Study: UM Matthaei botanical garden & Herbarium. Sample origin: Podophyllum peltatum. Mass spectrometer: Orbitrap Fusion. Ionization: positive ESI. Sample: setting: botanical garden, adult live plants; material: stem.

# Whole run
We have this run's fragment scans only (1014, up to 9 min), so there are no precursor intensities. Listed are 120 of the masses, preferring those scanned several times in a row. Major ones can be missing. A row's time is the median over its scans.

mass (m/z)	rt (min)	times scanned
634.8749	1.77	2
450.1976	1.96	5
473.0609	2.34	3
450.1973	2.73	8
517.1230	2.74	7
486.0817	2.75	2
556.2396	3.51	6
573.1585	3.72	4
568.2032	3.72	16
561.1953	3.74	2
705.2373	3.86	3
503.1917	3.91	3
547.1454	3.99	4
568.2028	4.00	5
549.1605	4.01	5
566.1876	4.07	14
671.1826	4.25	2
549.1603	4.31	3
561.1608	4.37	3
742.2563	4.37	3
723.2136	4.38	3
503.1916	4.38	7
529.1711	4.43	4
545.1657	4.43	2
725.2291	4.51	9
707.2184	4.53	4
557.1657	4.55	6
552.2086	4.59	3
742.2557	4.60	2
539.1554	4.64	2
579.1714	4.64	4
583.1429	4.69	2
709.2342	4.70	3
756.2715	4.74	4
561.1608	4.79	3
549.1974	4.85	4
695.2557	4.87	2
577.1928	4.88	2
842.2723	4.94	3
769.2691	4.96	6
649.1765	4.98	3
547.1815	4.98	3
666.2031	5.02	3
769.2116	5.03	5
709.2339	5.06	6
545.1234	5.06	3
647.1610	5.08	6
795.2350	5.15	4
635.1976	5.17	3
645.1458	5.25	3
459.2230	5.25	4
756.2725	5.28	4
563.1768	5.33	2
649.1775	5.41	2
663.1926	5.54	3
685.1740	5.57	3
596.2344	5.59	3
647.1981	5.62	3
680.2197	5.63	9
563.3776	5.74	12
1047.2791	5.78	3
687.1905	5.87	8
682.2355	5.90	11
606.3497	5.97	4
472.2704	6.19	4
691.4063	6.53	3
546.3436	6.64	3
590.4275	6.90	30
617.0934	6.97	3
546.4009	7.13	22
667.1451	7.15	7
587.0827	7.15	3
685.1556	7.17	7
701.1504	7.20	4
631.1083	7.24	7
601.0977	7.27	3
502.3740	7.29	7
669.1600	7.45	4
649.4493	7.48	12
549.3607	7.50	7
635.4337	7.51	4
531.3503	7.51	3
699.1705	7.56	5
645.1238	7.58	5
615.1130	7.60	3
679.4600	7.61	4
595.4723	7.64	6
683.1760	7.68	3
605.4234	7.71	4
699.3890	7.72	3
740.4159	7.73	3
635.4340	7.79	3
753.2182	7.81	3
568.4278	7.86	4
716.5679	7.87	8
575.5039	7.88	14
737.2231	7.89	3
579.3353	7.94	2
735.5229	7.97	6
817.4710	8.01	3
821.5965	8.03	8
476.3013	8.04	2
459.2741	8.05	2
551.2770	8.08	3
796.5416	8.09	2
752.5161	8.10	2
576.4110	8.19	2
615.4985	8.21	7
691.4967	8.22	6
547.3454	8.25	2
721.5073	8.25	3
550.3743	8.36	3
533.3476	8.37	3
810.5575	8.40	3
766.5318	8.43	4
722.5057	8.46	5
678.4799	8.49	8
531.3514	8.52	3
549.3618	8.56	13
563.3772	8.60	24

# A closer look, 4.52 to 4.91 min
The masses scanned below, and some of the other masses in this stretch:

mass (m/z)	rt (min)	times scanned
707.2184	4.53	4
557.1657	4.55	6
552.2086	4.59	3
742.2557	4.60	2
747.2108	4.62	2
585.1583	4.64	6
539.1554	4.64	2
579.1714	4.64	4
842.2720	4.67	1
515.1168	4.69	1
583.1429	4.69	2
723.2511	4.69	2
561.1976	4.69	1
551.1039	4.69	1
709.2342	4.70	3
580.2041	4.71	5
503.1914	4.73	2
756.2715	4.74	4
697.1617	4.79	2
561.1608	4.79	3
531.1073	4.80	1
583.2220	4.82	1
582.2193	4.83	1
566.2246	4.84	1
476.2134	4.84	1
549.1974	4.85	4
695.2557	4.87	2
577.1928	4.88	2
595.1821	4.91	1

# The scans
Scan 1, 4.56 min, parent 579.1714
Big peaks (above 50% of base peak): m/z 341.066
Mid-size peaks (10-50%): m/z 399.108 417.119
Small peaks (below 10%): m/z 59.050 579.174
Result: Likely formula C27H30O14 ([M+H]+, ion C27H31O14+).
Peaks:
  m/z 59.050 C3H7O+
  m/z 341.066 C18H13O7+
  m/z 399.108 C21H19O8+ (loss of C6H12O6)
  m/z 417.119 C21H21O9+ (loss of C6H10O5)
  m/z 579.174 C27H31O14+ precursor

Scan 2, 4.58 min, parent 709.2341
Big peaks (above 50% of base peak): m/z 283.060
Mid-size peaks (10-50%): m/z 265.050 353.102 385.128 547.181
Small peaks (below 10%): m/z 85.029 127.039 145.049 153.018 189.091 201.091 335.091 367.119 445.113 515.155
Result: Likely formula C33H40O17 ([M+H]+, ion C33H41O17+).
Peaks:
  m/z 85.029 C4H5O2+
  m/z 145.049 C6H9O4+
  m/z 201.091 C13H13O2+
  m/z 265.050 C16H9O4+
  m/z 283.060 C16H11O5+
  m/z 353.102 C20H17O6+
  m/z 367.119 C21H19O6+
  m/z 385.128 C21H21O7+
  m/z 445.113 C22H21O10+
  m/z 515.155 C26H27O11+ (loss of C7H14O6)
  m/z 547.181 C27H31O12+ (loss of C6H10O5)

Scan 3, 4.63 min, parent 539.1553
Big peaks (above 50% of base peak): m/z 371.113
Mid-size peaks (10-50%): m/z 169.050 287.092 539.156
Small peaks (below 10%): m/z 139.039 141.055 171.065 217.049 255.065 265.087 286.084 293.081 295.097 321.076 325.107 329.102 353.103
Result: Best ion formula, uncertain: C28H27O11+. This ion alone may not settle the call.
Peaks:
  m/z 141.055 C7H9O3+
  m/z 169.050 C8H9O4+
  m/z 171.065 C8H11O4+
  m/z 217.049 C12H9O4+
  m/z 255.065 C15H11O4+
  m/z 287.092 C16H15O5+
  m/z 293.081 C18H13O4+
  m/z 321.076 C19H13O5+
  m/z 325.107 C19H17O5+
  m/z 353.103 C20H17O6+ (loss of C8H10O5)
  m/z 371.113 C20H19O7+ (loss of C8H8O4)
  m/z 539.156 C28H27O11+ precursor

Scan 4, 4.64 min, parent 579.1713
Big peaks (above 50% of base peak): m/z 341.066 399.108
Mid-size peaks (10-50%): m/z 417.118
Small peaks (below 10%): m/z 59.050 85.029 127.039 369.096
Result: Likely formula C27H30O14 ([M+H]+, ion C27H31O14+).
Peaks:
  m/z 85.029 C4H5O2+
  m/z 341.066 C18H13O7+
  m/z 369.096 C20H17O7+
  m/z 399.108 C21H19O8+ (loss of C6H12O6)
  m/z 417.118 C21H21O9+ (loss of C6H10O5)

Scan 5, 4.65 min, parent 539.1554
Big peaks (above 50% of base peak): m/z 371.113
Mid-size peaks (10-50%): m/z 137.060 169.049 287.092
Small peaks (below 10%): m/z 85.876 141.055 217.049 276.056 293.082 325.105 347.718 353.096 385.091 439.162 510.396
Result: Best ion formula, uncertain: C28H27O11+. This ion alone may not settle the call.
Peaks:
  m/z 137.060 C8H9O2+
  m/z 141.055 C7H9O3+
  m/z 169.049 C8H9O4+
  m/z 217.049 C12H9O4+
  m/z 287.092 C16H15O5+
  m/z 293.082 C18H13O4+
  m/z 371.113 C20H19O7+ (loss of C8H8O4)
  m/z 385.091 C20H17O8+ (loss of C8H10O3)

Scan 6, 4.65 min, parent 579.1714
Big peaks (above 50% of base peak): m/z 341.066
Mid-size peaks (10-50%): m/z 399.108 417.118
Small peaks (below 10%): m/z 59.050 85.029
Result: Likely formula C27H30O14 ([M+H]+, ion C27H31O14+).
Peaks:
  m/z 85.029 C4H5O2+
  m/z 341.066 C18H13O7+
  m/z 399.108 C21H19O8+ (loss of C6H12O6)
  m/z 417.118 C21H21O9+ (loss of C6H10O5)

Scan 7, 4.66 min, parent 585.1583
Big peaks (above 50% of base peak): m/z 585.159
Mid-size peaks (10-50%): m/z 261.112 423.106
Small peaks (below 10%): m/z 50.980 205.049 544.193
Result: Composition C27H30NaO13+; not identified further.
Peaks:
  m/z 205.049 C11H9O4+
  m/z 261.112 C15H17O4+
  m/z 423.106 C21H20NaO8+ (loss of C6H10O5)
  m/z 585.159 C27H30NaO13+ precursor

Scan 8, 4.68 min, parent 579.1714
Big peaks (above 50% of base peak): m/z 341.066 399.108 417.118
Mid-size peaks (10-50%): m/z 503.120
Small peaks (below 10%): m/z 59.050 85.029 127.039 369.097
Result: Likely formula C27H30O14 ([M+H]+, ion C27H31O14+).
Peaks:
  m/z 59.050 C3H7O+
  m/z 85.029 C4H5O2+
  m/z 127.039 C6H7O3+
  m/z 341.066 C18H13O7+
  m/z 399.108 C21H19O8+ (loss of C6H12O6)
  m/z 417.118 C21H21O9+ (loss of C6H10O5)
  m/z 503.120 C24H23O12+ (loss of C3H8O2)

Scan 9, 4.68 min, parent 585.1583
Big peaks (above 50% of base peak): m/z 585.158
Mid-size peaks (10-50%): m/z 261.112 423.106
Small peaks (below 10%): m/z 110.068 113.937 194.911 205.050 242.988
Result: Composition C27H30NaO13+; not identified further.
Peaks:
  m/z 205.050 C11H9O4+
  m/z 261.112 C15H17O4+
  m/z 423.106 C21H20NaO8+ (loss of C6H10O5)
  m/z 585.158 C27H30NaO13+ precursor

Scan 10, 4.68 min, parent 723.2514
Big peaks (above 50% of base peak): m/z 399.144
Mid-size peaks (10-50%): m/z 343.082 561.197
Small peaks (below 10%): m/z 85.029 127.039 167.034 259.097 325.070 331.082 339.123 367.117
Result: Likely formula C34H42O17 ([M+H]+, ion C34H43O17+).
Peaks:
  m/z 85.029 C4H5O2+
  m/z 127.039 C6H7O3+
  m/z 167.034 C8H7O4+
  m/z 259.097 C15H15O4+
  m/z 325.070 C18H13O6+
  m/z 331.082 C17H15O7+
  m/z 343.082 C18H15O7+
  m/z 367.117 C21H19O6+
  m/z 399.144 C22H23O7+
  m/z 561.197 C28H33O12+ (loss of C6H10O5)

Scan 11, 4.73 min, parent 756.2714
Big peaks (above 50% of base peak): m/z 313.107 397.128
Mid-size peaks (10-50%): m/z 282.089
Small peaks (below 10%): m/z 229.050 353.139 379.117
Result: Likely formula C34H42O18 ([M+NH4]+, ion C34H46NO18+).
Candidates for C34H42O18 [M+NH4]+, with the chance of each:
  Picropodophyllin-4-O-, COc1cc(C2c3cc4c(cc3C(OC3OC(COC5OC(CO)C(O)C(O)C5O)C(O)C(O)C3O)C3COC(=O)C23)OCO4)cc(OC)c1OC: 44%
  COc1cc(C2c3cc4c(cc3C(OC3OC(CO)C(O)C(O)C3OC3OC(CO)C(O)C(O)C3O)C3COC(=O)C23)OCO4)cc(OC)c1OC (in silico): 3%
  COc1cc(C2c3cc4c(cc3C(OC3OC(CO)C(OC5OC(CO)C(O)C(O)C5O)C(O)C3O)C3COC(=O)C23)OCO4)cc(OC)c1OC (in silico): 3%
  something else: 50%
Peaks:
  m/z 229.050 C13H9O4+
  m/z 282.089 C17H14O4+•
  m/z 313.107 C18H17O5+
  m/z 353.139 C21H21O5+
  m/z 397.128 C22H21O7+

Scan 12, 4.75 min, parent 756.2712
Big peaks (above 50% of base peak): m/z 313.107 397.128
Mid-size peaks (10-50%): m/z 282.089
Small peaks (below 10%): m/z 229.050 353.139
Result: Likely formula C34H42O18 ([M+NH4]+, ion C34H46NO18+). Class: Lignan lactones.
Candidates for C34H42O18 [M+NH4]+, with the chance of each:
  Picropodophyllin-4-O-, COc1cc(C2c3cc4c(cc3C(OC3OC(COC5OC(CO)C(O)C(O)C5O)C(O)C(O)C3O)C3COC(=O)C23)OCO4)cc(OC)c1OC: 44%
  COc1cc(C2c3cc4c(cc3C(OC3OC(CO)C(O)C(O)C3OC3OC(CO)C(O)C(O)C3O)C3COC(=O)C23)OCO4)cc(OC)c1OC (in silico): 3%
  COc1cc(C2c3cc4c(cc3C(OC3OC(CO)C(OC5OC(CO)C(O)C(O)C5O)C(O)C3O)C3COC(=O)C23)OCO4)cc(OC)c1OC (in silico): 3%
  something else: 50%
Peaks:
  m/z 229.050 C13H9O4+
  m/z 282.089 C17H14O4+•
  m/z 313.107 C18H17O5+
  m/z 397.128 C22H21O7+

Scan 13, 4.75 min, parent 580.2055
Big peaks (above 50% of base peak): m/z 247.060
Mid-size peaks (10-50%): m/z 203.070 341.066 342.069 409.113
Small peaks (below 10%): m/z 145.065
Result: Neutral formula C27H30O13 ([M+NH4]+); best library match alpha-peltatin-beta-D-glucoside, SMILES COc1cc(C2c3cc4c(c(OC5OC(CO)C(O)C(O)C5O)c3CC3COC(=O)C32)OCO4)cc(OC)c1O. No standard was run, so an isomer is possible.
Peaks:
  m/z 145.065 C10H9O+
  m/z 203.070 C12H11O3+
  m/z 247.060 C13H11O5+
  m/z 409.113 C19H21O10+ (loss of C8H13NO3)

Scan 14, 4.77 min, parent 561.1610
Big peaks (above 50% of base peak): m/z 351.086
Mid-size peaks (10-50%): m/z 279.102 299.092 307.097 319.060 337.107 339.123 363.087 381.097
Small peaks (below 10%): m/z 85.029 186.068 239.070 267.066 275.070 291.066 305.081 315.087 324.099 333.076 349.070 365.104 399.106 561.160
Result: Likely formula C27H28O13 ([M+H]+, ion C27H29O13+).
Peaks:
  m/z 267.066 C16H11O4+
  m/z 275.070 C18H11O3+
  m/z 279.102 C18H15O3+
  m/z 291.066 C18H11O4+
  m/z 299.092 C17H15O5+
  m/z 305.081 C19H13O4+
  m/z 307.097 C19H15O4+
  m/z 315.087 C17H15O6+
  m/z 319.060 C19H11O5+
  m/z 333.076 C20H13O5+
  m/z 337.107 C20H17O5+
  m/z 339.123 C20H19O5+
  m/z 349.070 C20H13O6+
  m/z 351.086 C20H15O6+
  m/z 363.087 C21H15O6+ (loss of C6H14O7)
  m/z 381.097 C21H17O7+ (loss of C6H12O6)
  m/z 561.160 C27H29O13+ precursor

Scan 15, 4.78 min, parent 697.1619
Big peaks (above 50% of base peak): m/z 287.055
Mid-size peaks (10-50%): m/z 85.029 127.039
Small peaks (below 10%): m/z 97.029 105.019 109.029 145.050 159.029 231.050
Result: Composition C30H33O19+; not identified further.
Peaks:
  m/z 85.029 C4H5O2+
  m/z 105.019 C3H5O4+
  m/z 109.029 C6H5O2+
  m/z 127.039 C6H7O3+
  m/z 145.050 C6H9O4+
  m/z 159.029 C6H7O5+
  m/z 287.055 C15H11O6+

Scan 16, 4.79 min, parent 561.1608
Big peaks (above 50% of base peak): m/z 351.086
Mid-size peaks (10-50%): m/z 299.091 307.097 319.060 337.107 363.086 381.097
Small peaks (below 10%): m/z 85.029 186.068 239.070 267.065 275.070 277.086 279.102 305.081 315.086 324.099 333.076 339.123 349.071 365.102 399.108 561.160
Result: Likely formula C27H28O13 ([M+H]+, ion C27H29O13+).
Peaks:
  m/z 267.065 C16H11O4+
  m/z 275.070 C18H11O3+
  m/z 279.102 C18H15O3+
  m/z 299.091 C17H15O5+
  m/z 305.081 C19H13O4+
  m/z 307.097 C19H15O4+
  m/z 319.060 C19H11O5+
  m/z 333.076 C20H13O5+
  m/z 337.107 C20H17O5+
  m/z 339.123 C20H19O5+
  m/z 349.071 C20H13O6+
  m/z 351.086 C20H15O6+
  m/z 363.086 C21H15O6+ (loss of C6H14O7)
  m/z 381.097 C21H17O7+ (loss of C6H12O6)
  m/z 399.108 C21H19O8+ (loss of C6H10O5)
  m/z 561.160 C27H29O13+ precursor

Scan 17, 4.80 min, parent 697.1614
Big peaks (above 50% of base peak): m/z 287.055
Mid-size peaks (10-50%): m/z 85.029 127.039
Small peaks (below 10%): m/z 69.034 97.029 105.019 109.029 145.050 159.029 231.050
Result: Composition C30H33O19+; not identified further.
Peaks:
  m/z 85.029 C4H5O2+
  m/z 105.019 C3H5O4+
  m/z 109.029 C6H5O2+
  m/z 127.039 C6H7O3+
  m/z 145.050 C6H9O4+
  m/z 159.029 C6H7O5+
  m/z 287.055 C15H11O6+

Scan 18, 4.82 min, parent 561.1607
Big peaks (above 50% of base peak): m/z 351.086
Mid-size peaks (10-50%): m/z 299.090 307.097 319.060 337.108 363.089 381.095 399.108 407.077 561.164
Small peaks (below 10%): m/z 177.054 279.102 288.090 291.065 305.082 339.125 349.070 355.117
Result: Likely formula C27H28O13 ([M+H]+, ion C27H29O13+).
Peaks:
  m/z 177.054 C10H9O3+
  m/z 279.102 C18H15O3+
  m/z 291.065 C18H11O4+
  m/z 299.090 C17H15O5+
  m/z 305.082 C19H13O4+
  m/z 307.097 C19H15O4+
  m/z 319.060 C19H11O5+
  m/z 337.108 C20H17O5+
  m/z 339.125 C20H19O5+
  m/z 349.070 C20H13O6+
  m/z 351.086 C20H15O6+
  m/z 355.117 C20H19O6+
  m/z 399.108 C21H19O8+ (loss of C6H10O5)
  m/z 561.164 C27H29O13+ precursor

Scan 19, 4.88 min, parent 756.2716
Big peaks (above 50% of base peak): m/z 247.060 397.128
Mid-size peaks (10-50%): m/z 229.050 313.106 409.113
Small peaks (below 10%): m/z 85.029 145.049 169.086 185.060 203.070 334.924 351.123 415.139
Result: [M+NH4]+ of C34H42O18; a weak lead is Picropodophyllin-4-O-, COc1cc(C2c3cc4c(cc3C(OC3OC(COC5OC(CO)C(O)C(O)C5O)C(O)C(O)C3O)C3COC(=O)C23)OCO4)cc(OC)c1OC or something close to it.
Candidates for C34H42O18 [M+NH4]+, with the chance of each:
  Picropodophyllin-4-O-, COc1cc(C2c3cc4c(cc3C(OC3OC(COC5OC(CO)C(O)C(O)C5O)C(O)C(O)C3O)C3COC(=O)C23)OCO4)cc(OC)c1OC: 39%
  something else: 61%
Peaks:
  m/z 85.029 C4H5O2+
  m/z 169.086 C9H13O3+
  m/z 185.060 C12H9O2+
  m/z 203.070 C12H11O3+
  m/z 229.050 C13H9O4+
  m/z 247.060 C13H11O5+
  m/z 313.106 C18H17O5+
  m/z 397.128 C22H21O7+
  m/z 409.113 C19H21O10+
  m/z 415.139 C22H23O8+

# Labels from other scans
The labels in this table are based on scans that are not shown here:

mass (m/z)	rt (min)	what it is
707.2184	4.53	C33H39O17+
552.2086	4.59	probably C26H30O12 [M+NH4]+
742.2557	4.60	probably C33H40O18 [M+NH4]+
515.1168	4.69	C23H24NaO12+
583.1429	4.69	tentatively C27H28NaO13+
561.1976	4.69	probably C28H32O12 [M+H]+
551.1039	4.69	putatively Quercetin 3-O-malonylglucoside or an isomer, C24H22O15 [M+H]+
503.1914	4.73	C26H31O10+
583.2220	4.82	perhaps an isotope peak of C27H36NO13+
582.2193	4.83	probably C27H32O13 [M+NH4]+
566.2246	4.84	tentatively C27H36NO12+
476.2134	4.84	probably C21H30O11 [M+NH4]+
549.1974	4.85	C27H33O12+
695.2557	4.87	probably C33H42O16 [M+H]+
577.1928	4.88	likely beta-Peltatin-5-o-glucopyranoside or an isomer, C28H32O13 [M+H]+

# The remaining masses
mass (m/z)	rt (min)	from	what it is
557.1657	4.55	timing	probably [M+Na]+ of the molecule that gives 552.2086 (C26H30O12)
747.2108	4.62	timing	probably [M+Na]+ of the molecule that gives 742.2557 (C33H40O18)
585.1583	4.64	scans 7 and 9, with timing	probably [M+Na]+ of the molecule that gives 580.2041 (putatively alpha-peltatin-beta-D-glucoside or an isomer)
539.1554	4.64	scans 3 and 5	tentatively C28H27O11+
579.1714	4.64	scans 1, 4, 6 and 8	probably C27H30O14 [M+H]+
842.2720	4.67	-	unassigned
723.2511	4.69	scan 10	probably C34H42O17 [M+H]+
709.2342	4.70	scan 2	probably C33H40O17 [M+H]+
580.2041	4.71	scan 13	putatively alpha-peltatin-beta-D-glucoside or an isomer, C27H30O13 [M+NH4]+
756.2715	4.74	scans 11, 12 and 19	tentatively Picropodophyllin-4-O- or an isomer, C34H42O18 [M+NH4]+
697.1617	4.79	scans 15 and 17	C30H33O19+
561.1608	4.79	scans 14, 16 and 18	probably C27H28O13 [M+H]+
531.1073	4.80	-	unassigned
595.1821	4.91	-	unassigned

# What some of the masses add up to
- At 4.59 min, 2 masses probably come from one molecule, C26H30O12: 552.2086 [M+NH4]+ and 557.1657 [M+Na]+.
- At 4.60 min, 2 masses probably come from one molecule, C33H40O18: 742.2557 [M+NH4]+ and 747.2108 [M+Na]+.
- At 4.71 min, 2 masses probably come from one molecule, putatively alpha-peltatin-beta-D-glucoside or an isomer (C27H30O13): 580.2041 [M+NH4]+ and 585.1583 [M+Na]+.